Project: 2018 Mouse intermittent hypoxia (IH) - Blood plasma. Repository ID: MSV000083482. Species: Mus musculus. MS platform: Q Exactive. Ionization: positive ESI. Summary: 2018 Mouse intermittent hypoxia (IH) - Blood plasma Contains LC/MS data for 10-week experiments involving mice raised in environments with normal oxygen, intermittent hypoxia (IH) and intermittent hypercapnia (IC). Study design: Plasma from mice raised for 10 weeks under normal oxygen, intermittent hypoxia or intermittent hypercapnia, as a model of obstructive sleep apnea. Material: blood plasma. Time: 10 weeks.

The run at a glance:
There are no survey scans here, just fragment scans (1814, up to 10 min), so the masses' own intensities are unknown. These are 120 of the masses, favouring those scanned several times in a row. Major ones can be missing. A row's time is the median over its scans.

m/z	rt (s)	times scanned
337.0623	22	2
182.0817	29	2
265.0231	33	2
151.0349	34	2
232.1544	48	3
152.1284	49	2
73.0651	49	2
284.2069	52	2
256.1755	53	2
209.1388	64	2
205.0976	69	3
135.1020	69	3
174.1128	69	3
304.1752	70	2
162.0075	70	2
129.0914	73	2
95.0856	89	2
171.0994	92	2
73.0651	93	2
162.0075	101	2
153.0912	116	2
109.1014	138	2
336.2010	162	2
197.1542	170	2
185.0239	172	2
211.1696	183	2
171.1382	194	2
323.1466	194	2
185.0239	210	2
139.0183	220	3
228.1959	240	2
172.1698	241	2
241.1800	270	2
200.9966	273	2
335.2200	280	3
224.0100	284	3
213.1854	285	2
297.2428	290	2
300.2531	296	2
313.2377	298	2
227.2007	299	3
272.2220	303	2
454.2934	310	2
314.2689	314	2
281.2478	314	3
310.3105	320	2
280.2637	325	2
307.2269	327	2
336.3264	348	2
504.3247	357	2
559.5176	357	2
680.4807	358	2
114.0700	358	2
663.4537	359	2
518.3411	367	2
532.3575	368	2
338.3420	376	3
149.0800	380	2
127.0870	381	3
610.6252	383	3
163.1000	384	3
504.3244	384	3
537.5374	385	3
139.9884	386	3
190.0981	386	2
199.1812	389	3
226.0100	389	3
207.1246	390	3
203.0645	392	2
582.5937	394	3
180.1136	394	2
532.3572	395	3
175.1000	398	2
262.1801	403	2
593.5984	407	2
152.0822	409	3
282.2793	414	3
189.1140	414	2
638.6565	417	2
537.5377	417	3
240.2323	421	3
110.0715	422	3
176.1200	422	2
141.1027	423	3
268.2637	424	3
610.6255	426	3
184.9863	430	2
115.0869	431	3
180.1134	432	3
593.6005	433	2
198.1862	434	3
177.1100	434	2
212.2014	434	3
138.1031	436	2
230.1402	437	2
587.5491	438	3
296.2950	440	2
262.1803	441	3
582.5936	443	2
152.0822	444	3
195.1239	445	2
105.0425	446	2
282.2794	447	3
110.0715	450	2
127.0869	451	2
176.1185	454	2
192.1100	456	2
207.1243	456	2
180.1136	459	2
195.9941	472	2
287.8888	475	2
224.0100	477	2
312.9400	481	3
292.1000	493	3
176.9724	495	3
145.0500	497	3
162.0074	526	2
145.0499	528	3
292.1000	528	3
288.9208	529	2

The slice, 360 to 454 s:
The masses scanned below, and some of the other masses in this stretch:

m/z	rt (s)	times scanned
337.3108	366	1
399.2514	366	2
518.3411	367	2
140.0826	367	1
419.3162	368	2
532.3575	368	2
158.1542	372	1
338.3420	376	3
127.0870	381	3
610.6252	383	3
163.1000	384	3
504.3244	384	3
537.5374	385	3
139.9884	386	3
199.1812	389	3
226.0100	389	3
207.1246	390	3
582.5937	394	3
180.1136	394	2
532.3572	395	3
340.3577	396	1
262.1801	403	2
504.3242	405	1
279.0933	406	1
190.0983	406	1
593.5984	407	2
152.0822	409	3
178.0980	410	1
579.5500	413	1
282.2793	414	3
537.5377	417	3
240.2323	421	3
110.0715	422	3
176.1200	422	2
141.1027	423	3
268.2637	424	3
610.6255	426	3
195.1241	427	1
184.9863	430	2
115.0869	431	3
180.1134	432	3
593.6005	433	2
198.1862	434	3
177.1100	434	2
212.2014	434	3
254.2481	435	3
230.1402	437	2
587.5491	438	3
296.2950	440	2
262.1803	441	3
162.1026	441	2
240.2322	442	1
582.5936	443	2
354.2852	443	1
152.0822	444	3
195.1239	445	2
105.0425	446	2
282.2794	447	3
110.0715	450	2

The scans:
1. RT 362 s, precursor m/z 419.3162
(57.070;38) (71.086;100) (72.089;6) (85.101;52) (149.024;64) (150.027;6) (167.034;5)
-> Precursor ion composition C26H43O4+; no structure assigned.
Peak formulas, by exact mass:
  167.034: C8H7O4+
  149.024: C8H5O3+
  85.101: C6H13+
  71.086: C5H11+
  57.070: C4H9+

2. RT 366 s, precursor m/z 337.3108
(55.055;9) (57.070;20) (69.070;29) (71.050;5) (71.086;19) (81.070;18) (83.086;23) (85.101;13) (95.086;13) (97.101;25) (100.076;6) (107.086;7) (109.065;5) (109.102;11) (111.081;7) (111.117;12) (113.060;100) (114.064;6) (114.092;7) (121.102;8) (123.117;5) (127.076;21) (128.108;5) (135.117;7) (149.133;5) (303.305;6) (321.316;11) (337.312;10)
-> Composition C22H41O2+; not identified further. Estimated probability 0.95.
Peak formulas, by exact mass:
  337.312: C22H41O2+ precursor
  149.133: C11H17+
  135.117: C10H15+
  127.076: C7H11O2+
  123.117: C9H15+
  121.102: C9H13+
  113.060: C6H9O2+
  111.117: C8H15+
  111.081: C7H11O+
  109.102: C8H13+
  109.065: C7H9O+
  107.086: C8H11+
  97.101: C7H13+
  95.086: C7H11+
  85.101: C6H13+
  83.086: C6H11+
  81.070: C6H9+
  71.086: C5H11+
  71.050: C4H7O+
  69.070: C5H9+
  57.070: C4H9+
  55.055: C4H7+

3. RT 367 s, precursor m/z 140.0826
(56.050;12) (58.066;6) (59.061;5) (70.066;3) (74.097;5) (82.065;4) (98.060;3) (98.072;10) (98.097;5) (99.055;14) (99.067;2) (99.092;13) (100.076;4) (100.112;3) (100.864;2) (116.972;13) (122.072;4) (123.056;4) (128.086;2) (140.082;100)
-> Composition C6H10N3O+; not identified further. Estimated probability 0.99.
Peak formulas, by exact mass:
  140.082: C6H10N3O+ precursor
  123.056: C6H7N2O+ (loss of NH3)
  122.072: C6H8N3+ (loss of H2O)
  100.076: C5H10NO+ (loss of CN2)
  99.055: C4H7N2O+ (loss of C2H3N)
  98.072: C4H8N3+ (loss of C2H2O)
  98.060: C5H8NO+ (loss of CH2N2)
  82.065: C5H8N+ (loss of CH2N2O)
  70.066: C4H8N+ (loss of C2H2N2O)
  59.061: C2H7N2+ (loss of C4H3NO)
  58.066: C3H8N+ (loss of C3H2N2O)
  56.050: C3H6N+ (loss of C3H4N2O)

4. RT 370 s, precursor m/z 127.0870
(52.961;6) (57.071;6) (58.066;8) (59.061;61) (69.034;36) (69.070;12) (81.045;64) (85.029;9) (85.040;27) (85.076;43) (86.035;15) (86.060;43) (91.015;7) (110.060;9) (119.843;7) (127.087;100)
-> Composition C6H11N2O+; not identified further. Estimated probability 0.98.
Peak formulas, by exact mass:
  127.087: C6H11N2O+ precursor
  110.060: C6H8NO+ (loss of NH3)
  86.060: C4H8NO+ (loss of C2H3N)
  85.076: C4H9N2+ (loss of C2H2O)
  85.040: C3H5N2O+ (loss of C3H6)
  81.045: C4H5N2+ (loss of C2H6O)
  69.070: C5H9+ (loss of CH2N2O)
  69.034: C4H5O+ (loss of C2H6N2)
  59.061: C2H7N2+ (loss of C4H4O)
  58.066: C3H8N+ (loss of C3H3NO)
  57.071: C4H9+ (loss of C2H2N2O)

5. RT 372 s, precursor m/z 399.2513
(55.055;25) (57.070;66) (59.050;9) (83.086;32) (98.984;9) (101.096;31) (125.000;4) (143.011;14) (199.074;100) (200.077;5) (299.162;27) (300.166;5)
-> C18H39O7P, seen as [M+H]+; assigned to Tri(butoxyethyl)phosphate, CCCCOCCOP(=O)(OCCOCCCC)OCCOCCCC. Estimated probability 0.96.
Structure candidates for C18H39O7P [M+H]+, most likely first:
  Tri(butoxyethyl)phosphate, CCCCOCCOP(=O)(OCCOCCCC)OCCOCCCC, p=96%
  other, p=4%
Peak formulas, by exact mass:
  299.162: C12H28O6P+ from *OP(=O)(OCCOCCCC)OCCOCCCC
  199.074: C6H16O5P+
  143.011: C2H8O5P+
  125.000: C2H6O4P+
  101.096: C6H13O+ from *CCOCCCC
  98.984: H4O4P+
  83.086: C6H11+
  59.050: C3H7O+
  57.070: C4H9+ from *CCCC
  55.055: C4H7+

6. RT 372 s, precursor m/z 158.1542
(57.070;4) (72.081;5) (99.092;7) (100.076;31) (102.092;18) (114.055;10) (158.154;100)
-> C9H20NO+; most likely C9H19NO as [M+H]+. No structure assigned. Estimated probability 0.93.
Structure candidates for C9H19NO [M+H]+, most likely first:
  N,N-dibutylformamide, CCCCN(C=O)CCCC, p=20%
  N-butyl-N-(2-methylpropyl)formamide, CCCCN(C=O)CC(C)C, p=3%
  3-methyloctanamide, CCCCCC(C)CC(N)=O (in silico), p=3%
  other, p=74%
Peak formulas, by exact mass:
  158.154: C9H20NO+ precursor
  102.092: C5H12NO+ (loss of C4H8)
  100.076: C5H10NO+ (loss of C4H10)
  72.081: C4H10N+ (loss of C5H10O)
  57.070: C4H9+

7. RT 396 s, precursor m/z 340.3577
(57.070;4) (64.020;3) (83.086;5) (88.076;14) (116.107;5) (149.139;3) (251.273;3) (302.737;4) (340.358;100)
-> Composition C22H46NO+; not identified further. Estimated probability 0.99.
Structure candidates for C22H45NO [M+H]+, most likely first:
  Docosanamide, CCCCCCCCCCCCCCCCCCCCCC(N)=O, p=20%
  other, p=80%
Peak formulas, by exact mass:
  340.358: C22H46NO+ precursor
  251.273: C18H35+ (loss of C4H11NO)
  116.107: C6H14NO+
  88.076: C4H10NO+
  83.086: C6H11+
  57.070: C4H9+

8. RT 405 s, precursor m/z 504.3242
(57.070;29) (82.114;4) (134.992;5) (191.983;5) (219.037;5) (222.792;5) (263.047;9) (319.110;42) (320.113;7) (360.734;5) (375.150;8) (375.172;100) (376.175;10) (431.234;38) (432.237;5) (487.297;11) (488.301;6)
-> Tentatively CC(C)(C)c1cc2c(c(C(C)(C)C)c1)OP(=O)(O)Oc1c(cc(C(C)(C)C)cc1C(C)(C)C)C2 (C29H43O4P, [M+NH4]+). Estimated probability 0.60.
Structure candidates for C29H43O4P [M+NH4]+, most likely first:
  CC(C)(C)c1cc2c(c(C(C)(C)C)c1)OP(=O)(O)Oc1c(cc(C(C)(C)C)cc1C(C)(C)C)C2, p=60%
  other, p=40%
Peak formulas, by exact mass:
  487.297: C29H44O4P+ (loss of NH3)
  431.234: C25H36O4P+ (loss of C4H11N)
  375.172: C21H28O4P+
  319.110: C17H20O4P+
  263.047: C13H12O4P+
  57.070: C4H9+

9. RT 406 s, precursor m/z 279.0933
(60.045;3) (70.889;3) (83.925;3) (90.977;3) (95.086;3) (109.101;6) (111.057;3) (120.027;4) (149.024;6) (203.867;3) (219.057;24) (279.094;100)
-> Fragments with one fitting formula: 60.045 C2H6NO+.

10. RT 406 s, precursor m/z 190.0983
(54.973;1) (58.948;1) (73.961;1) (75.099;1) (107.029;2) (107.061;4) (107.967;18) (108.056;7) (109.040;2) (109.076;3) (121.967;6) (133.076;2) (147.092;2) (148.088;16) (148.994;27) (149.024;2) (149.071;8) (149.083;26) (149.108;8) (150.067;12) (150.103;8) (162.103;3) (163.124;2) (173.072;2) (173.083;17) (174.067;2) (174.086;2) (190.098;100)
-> Ion formula probably C10H12N3O+. This spectrum alone may not be enough to confirm it.

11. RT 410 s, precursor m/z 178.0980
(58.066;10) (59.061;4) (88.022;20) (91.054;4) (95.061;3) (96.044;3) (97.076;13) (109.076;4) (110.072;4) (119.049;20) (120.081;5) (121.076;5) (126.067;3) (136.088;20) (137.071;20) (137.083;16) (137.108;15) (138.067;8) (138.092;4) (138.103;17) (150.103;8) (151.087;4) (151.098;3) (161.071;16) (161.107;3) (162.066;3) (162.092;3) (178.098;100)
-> Composition C9H12N3O+; not identified further. Estimated probability 0.93.
Peak formulas, by exact mass:
  178.098: C9H12N3O+ precursor
  162.066: C8H8N3O+ (loss of CH4)
  161.071: C9H9N2O+ (loss of NH3)
  151.087: C8H11N2O+ (loss of HCN)
  150.103: C8H12N3+ (loss of CO)
  138.092: C8H12NO+ (loss of CN2)
  138.067: C6H8N3O+ (loss of C3H4)
  137.071: C7H9N2O+ (loss of C2H3N)
  136.088: C7H10N3+ (loss of C2H2O)
  126.067: C5H8N3O+ (loss of C4H4)
  121.076: C7H9N2+ (loss of C2H3NO)
  120.081: C8H10N+ (loss of CH2N2O)
  119.049: C8H7O+ (loss of CH5N3)
  110.072: C5H8N3+ (loss of C4H4O)
  109.076: C6H9N2+ (loss of C3H3NO)
  97.076: C5H9N2+ (loss of C4H3NO)
  96.044: C5H6NO+ (loss of C4H6N2)
  95.061: C5H7N2+ (loss of C4H5NO)
  91.054: C7H7+ (loss of C2H5N3O)
  59.061: C2H7N2+
  58.066: C3H8N+

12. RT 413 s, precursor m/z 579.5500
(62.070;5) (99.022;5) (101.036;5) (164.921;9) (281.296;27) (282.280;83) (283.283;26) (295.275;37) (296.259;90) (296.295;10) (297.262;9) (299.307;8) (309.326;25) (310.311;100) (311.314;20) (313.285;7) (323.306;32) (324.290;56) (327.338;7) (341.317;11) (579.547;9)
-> C36H71N2O3+; most likely C36H70N2O3 as [M+H]+. No structure assigned. Estimated probability 0.79.
Structure candidates for C36H70N2O3 [M+H]+, most likely first:
  CCCCCCCCCCCCCCCC(=O)NCCN(C(C)=O)C(=O)CCCCCCCCCCCCCCC (in silico), p=15%
  other, p=85%
Peak formulas, by exact mass:
  579.547: C36H71N2O3+ precursor
  341.317: C20H41N2O2+
  327.338: C20H43N2O+
  324.290: C20H38NO2+
  323.306: C20H39N2O+
  313.285: C18H37N2O2+
  310.311: C20H40NO+
  309.326: C20H41N2+
  299.307: C18H39N2O+
  296.295: C19H38NO+
  296.259: C18H34NO2+
  295.275: C18H35N2O+
  282.280: C18H36NO+
  281.296: C18H37N2+

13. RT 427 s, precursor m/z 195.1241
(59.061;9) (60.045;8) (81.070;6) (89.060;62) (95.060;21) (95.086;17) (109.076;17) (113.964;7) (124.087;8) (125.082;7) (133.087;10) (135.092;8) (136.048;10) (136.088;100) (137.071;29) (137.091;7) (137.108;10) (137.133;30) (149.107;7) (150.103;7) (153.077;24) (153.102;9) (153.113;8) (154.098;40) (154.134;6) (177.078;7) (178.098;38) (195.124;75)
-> Composition C9H15N4O+; not identified further. This ion alone may not settle the call. Estimated probability 0.91.
Peak formulas, by exact mass:
  195.124: C9H15N4O+ precursor
  178.098: C9H12N3O+ (loss of NH3)
  154.098: C7H12N3O+ (loss of C2H3N)
  153.113: C7H13N4+ (loss of C2H2O)
  153.102: C8H13N2O+ (loss of CH2N2)
  153.077: C6H9N4O+ (loss of C3H6)
  150.103: C8H12N3+ (loss of CH3NO)
  137.108: C8H13N2+ (loss of CH2N2O)
  137.071: C7H9N2O+ (loss of C2H6N2)
  136.088: C7H10N3+ (loss of C2H5NO)
  135.092: C8H11N2+ (loss of CH4N2O)
  125.082: C5H9N4+ (loss of C4H6O)
  124.087: C6H10N3+ (loss of C3H5NO)
  109.076: C6H9N2+ (loss of C3H6N2O)
  95.086: C7H11+
  95.060: C5H7N2+
  81.070: C6H9+
  60.045: C2H6NO+
  59.061: C2H7N2+

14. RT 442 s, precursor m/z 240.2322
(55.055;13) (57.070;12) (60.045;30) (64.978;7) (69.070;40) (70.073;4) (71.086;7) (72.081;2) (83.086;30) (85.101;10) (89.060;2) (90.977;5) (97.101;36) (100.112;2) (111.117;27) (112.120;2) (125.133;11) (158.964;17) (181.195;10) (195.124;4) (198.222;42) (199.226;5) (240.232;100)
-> Composition C15H30NO+; not identified further. Estimated probability 1.00.
Peak formulas, by exact mass:
  240.232: C15H30NO+ precursor
  198.222: C13H28N+ (loss of C2H2O)
  181.195: C13H25+ (loss of C2H5NO)
  125.133: C9H17+
  111.117: C8H15+
  100.112: C6H14N+
  97.101: C7H13+
  85.101: C6H13+
  83.086: C6H11+
  72.081: C4H10N+
  71.086: C5H11+
  69.070: C5H9+
  60.045: C2H6NO+
  57.070: C4H9+
  55.055: C4H7+

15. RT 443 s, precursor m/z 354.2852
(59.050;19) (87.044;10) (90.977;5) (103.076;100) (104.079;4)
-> C17H40NO6+; most likely C17H36O6 as [M+NH4]+. No structure assigned. Estimated probability 0.92.
Structure candidates for C17H36O6 [M+NH4]+, most likely first:
  CCCCOCCOCCOCOCCOCCOCCCC, p=40%
  other, p=60%
Peak formulas, by exact mass:
  103.076: C5H11O2+
  87.044: C4H7O2+
  59.050: C3H7O+

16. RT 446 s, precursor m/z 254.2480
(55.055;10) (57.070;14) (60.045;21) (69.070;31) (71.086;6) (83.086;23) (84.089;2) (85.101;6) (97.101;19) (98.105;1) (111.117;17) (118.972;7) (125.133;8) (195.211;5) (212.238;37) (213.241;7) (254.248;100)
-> C16H32NO+; most likely C16H31NO as [M+H]+. No structure assigned. Estimated probability 0.82.
Peak formulas, by exact mass:
  254.248: C16H32NO+ precursor
  212.238: C14H30N+ (loss of C2H2O)
  195.211: C14H27+ (loss of C2H5NO)
  125.133: C9H17+
  111.117: C8H15+
  97.101: C7H13+
  85.101: C6H13+
  83.086: C6H11+
  71.086: C5H11+
  69.070: C5H9+
  60.045: C2H6NO+
  57.070: C4H9+
  55.055: C4H7+

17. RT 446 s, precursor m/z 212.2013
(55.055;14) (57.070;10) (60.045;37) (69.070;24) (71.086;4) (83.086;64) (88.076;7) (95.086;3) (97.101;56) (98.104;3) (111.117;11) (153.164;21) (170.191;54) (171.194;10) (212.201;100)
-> Composition C13H26NO+; not identified further. Estimated probability 1.00.
Peak formulas, by exact mass:
  212.201: C13H26NO+ precursor
  170.191: C11H24N+ (loss of C2H2O)
  153.164: C11H21+ (loss of C2H5NO)
  111.117: C8H15+
  97.101: C7H13+
  95.086: C7H11+
  88.076: C4H10NO+
  83.086: C6H11+
  71.086: C5H11+
  69.070: C5H9+
  60.045: C2H6NO+
  57.070: C4H9+
  55.055: C4H7+

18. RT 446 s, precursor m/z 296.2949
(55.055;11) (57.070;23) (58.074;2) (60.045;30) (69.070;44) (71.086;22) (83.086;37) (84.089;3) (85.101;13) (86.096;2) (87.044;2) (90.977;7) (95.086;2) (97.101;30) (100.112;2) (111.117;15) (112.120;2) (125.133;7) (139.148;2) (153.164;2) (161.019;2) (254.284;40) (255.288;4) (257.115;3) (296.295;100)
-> Composition C19H38NO+; not identified further. Estimated probability 1.00.
Peak formulas, by exact mass:
  296.295: C19H38NO+ precursor
  254.284: C17H36N+ (loss of C2H2O)
  153.164: C11H21+
  139.148: C10H19+
  125.133: C9H17+
  111.117: C8H15+
  100.112: C6H14N+
  97.101: C7H13+
  95.086: C7H11+
  86.096: C5H12N+
  85.101: C6H13+
  83.086: C6H11+
  71.086: C5H11+
  69.070: C5H9+
  60.045: C2H6NO+
  57.070: C4H9+
  55.055: C4H7+

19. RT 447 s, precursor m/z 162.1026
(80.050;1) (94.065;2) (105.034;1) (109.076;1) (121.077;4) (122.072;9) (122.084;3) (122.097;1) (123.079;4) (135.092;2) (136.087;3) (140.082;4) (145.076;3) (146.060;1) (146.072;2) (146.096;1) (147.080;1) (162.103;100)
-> Composition C9H12N3+; not identified further. Estimated probability 1.00.
Peak formulas, by exact mass:
  162.103: C9H12N3+ precursor
  146.072: C8H8N3+ (loss of CH4)
  145.076: C9H9N2+ (loss of NH3)
  136.087: C7H10N3+ (loss of C2H2)
  135.092: C8H11N2+ (loss of HCN)
  123.079: C6H9N3+•
  122.097: C8H12N+ (loss of CN2)
  122.084: C7H10N2+•
  122.072: C6H8N3+ (loss of C3H4)
  121.077: C7H9N2+ (loss of C2H3N)
  109.076: C6H9N2+ (loss of C3H3N)
  94.065: C6H8N+ (loss of C3H4N2)
  80.050: C5H6N+ (loss of C4H6N2)

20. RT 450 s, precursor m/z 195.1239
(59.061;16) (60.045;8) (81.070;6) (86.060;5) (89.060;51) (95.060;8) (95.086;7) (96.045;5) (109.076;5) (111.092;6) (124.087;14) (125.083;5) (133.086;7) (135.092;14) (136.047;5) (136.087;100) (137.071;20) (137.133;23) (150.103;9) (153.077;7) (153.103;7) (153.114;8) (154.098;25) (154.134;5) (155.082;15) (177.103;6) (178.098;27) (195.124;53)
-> Composition C9H15N4O+; not identified further. This ion alone may not settle the call. Estimated probability 0.90.
Peak formulas, by exact mass:
  195.124: C9H15N4O+ precursor
  178.098: C9H12N3O+ (loss of NH3)
  154.098: C7H12N3O+ (loss of C2H3N)
  153.114: C7H13N4+ (loss of C2H2O)
  153.103: C8H13N2O+ (loss of CH2N2)
  153.077: C6H9N4O+ (loss of C3H6)
  150.103: C8H12N3+ (loss of CH3NO)
  137.071: C7H9N2O+ (loss of C2H6N2)
  136.087: C7H10N3+ (loss of C2H5NO)
  135.092: C8H11N2+ (loss of CH4N2O)
  125.083: C5H9N4+ (loss of C4H6O)
  124.087: C6H10N3+ (loss of C3H5NO)
  111.092: C6H11N2+ (loss of C3H4N2O)
  109.076: C6H9N2+ (loss of C3H6N2O)
  96.045: C5H6NO+ (loss of C4H9N3)
  95.086: C7H11+
  95.060: C5H7N2+
  86.060: C4H8NO+
  81.070: C6H9+
  60.045: C2H6NO+
  59.061: C2H7N2+

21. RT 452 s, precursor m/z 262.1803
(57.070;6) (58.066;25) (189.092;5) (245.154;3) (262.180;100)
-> Composition C16H24NO2+; not identified further. Estimated probability 1.00.
Peak formulas, by exact mass:
  262.180: C16H24NO2+ precursor
  245.154: C16H21O2+ (loss of NH3)
  189.092: C12H13O2+ (loss of C4H11N)
  58.066: C3H8N+
  57.070: C4H9+

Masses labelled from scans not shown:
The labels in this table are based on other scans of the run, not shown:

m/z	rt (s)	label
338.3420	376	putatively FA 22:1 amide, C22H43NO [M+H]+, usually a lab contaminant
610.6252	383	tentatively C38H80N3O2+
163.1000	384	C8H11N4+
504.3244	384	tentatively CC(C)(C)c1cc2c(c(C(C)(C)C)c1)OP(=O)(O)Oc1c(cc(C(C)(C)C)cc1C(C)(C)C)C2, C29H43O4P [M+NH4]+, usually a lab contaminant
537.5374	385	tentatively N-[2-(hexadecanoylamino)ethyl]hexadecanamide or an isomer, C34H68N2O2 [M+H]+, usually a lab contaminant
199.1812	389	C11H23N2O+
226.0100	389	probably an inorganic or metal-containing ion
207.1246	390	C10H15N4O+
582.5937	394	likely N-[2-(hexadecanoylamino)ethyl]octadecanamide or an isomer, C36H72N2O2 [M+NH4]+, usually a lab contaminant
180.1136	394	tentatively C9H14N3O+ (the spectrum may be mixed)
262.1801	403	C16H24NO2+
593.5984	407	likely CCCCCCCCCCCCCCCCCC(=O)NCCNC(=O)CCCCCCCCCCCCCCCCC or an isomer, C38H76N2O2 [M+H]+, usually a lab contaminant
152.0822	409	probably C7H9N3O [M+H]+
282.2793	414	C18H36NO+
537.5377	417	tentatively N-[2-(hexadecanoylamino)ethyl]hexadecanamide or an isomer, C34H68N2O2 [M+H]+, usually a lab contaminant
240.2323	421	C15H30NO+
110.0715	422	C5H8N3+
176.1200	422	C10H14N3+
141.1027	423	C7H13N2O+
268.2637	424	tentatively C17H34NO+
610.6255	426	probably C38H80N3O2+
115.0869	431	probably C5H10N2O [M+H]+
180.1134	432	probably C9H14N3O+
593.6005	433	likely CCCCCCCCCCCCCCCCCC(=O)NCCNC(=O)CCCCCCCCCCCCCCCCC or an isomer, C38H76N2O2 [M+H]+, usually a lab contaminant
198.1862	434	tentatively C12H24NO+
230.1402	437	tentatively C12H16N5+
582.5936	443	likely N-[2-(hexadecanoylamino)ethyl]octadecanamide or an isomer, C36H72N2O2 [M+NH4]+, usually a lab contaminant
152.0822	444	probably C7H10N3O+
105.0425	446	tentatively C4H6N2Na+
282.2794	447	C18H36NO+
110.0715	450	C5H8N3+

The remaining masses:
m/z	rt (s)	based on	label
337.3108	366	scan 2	C22H41O2+
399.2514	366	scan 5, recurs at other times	Tri(butoxyethyl)phosphate, C18H39O7P [M+H]+, usually a lab contaminant (perhaps background, or a peak's tail)
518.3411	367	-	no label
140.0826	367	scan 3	C6H10N3O+
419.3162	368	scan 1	C26H43O4+
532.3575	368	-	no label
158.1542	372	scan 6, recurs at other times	probably C9H19NO [M+H]+ (perhaps background, or a peak's tail)
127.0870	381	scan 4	C6H11N2O+
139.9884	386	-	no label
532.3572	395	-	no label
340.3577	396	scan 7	C22H46NO+
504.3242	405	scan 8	tentatively CC(C)(C)c1cc2c(c(C(C)(C)C)c1)OP(=O)(O)Oc1c(cc(C(C)(C)C)cc1C(C)(C)C)C2, C29H43O4P [M+NH4]+, usually a lab contaminant
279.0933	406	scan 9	no label
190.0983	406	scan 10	tentatively C10H12N3O+
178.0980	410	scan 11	C9H12N3O+
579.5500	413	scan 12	probably C36H70N2O3 [M+H]+
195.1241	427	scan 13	probably C9H15N4O+
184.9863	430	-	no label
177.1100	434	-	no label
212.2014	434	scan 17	C13H26NO+
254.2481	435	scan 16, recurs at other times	probably C16H31NO [M+H]+ (perhaps background, or a peak's tail)
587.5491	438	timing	probably [M+Na]+ of the molecule that gives 582.5936 (likely N-[2-(hexadecanoylamino)ethyl]octadecanamide or an isomer), usually a lab contaminant
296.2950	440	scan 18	C19H38NO+
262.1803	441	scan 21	C16H24NO2+
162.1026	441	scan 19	C9H12N3+
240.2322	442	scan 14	C15H30NO+
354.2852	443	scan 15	probably C17H36O6 [M+NH4]+
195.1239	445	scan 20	probably C9H15N4O+

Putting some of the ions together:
- At 443 s, 2 masses probably come from one molecule, likely N-[2-(hexadecanoylamino)ethyl]octadecanamide or an isomer (C36H72N2O2), usually a lab contaminant: 582.5936 [M+NH4]+ and 587.5491 [M+Na]+.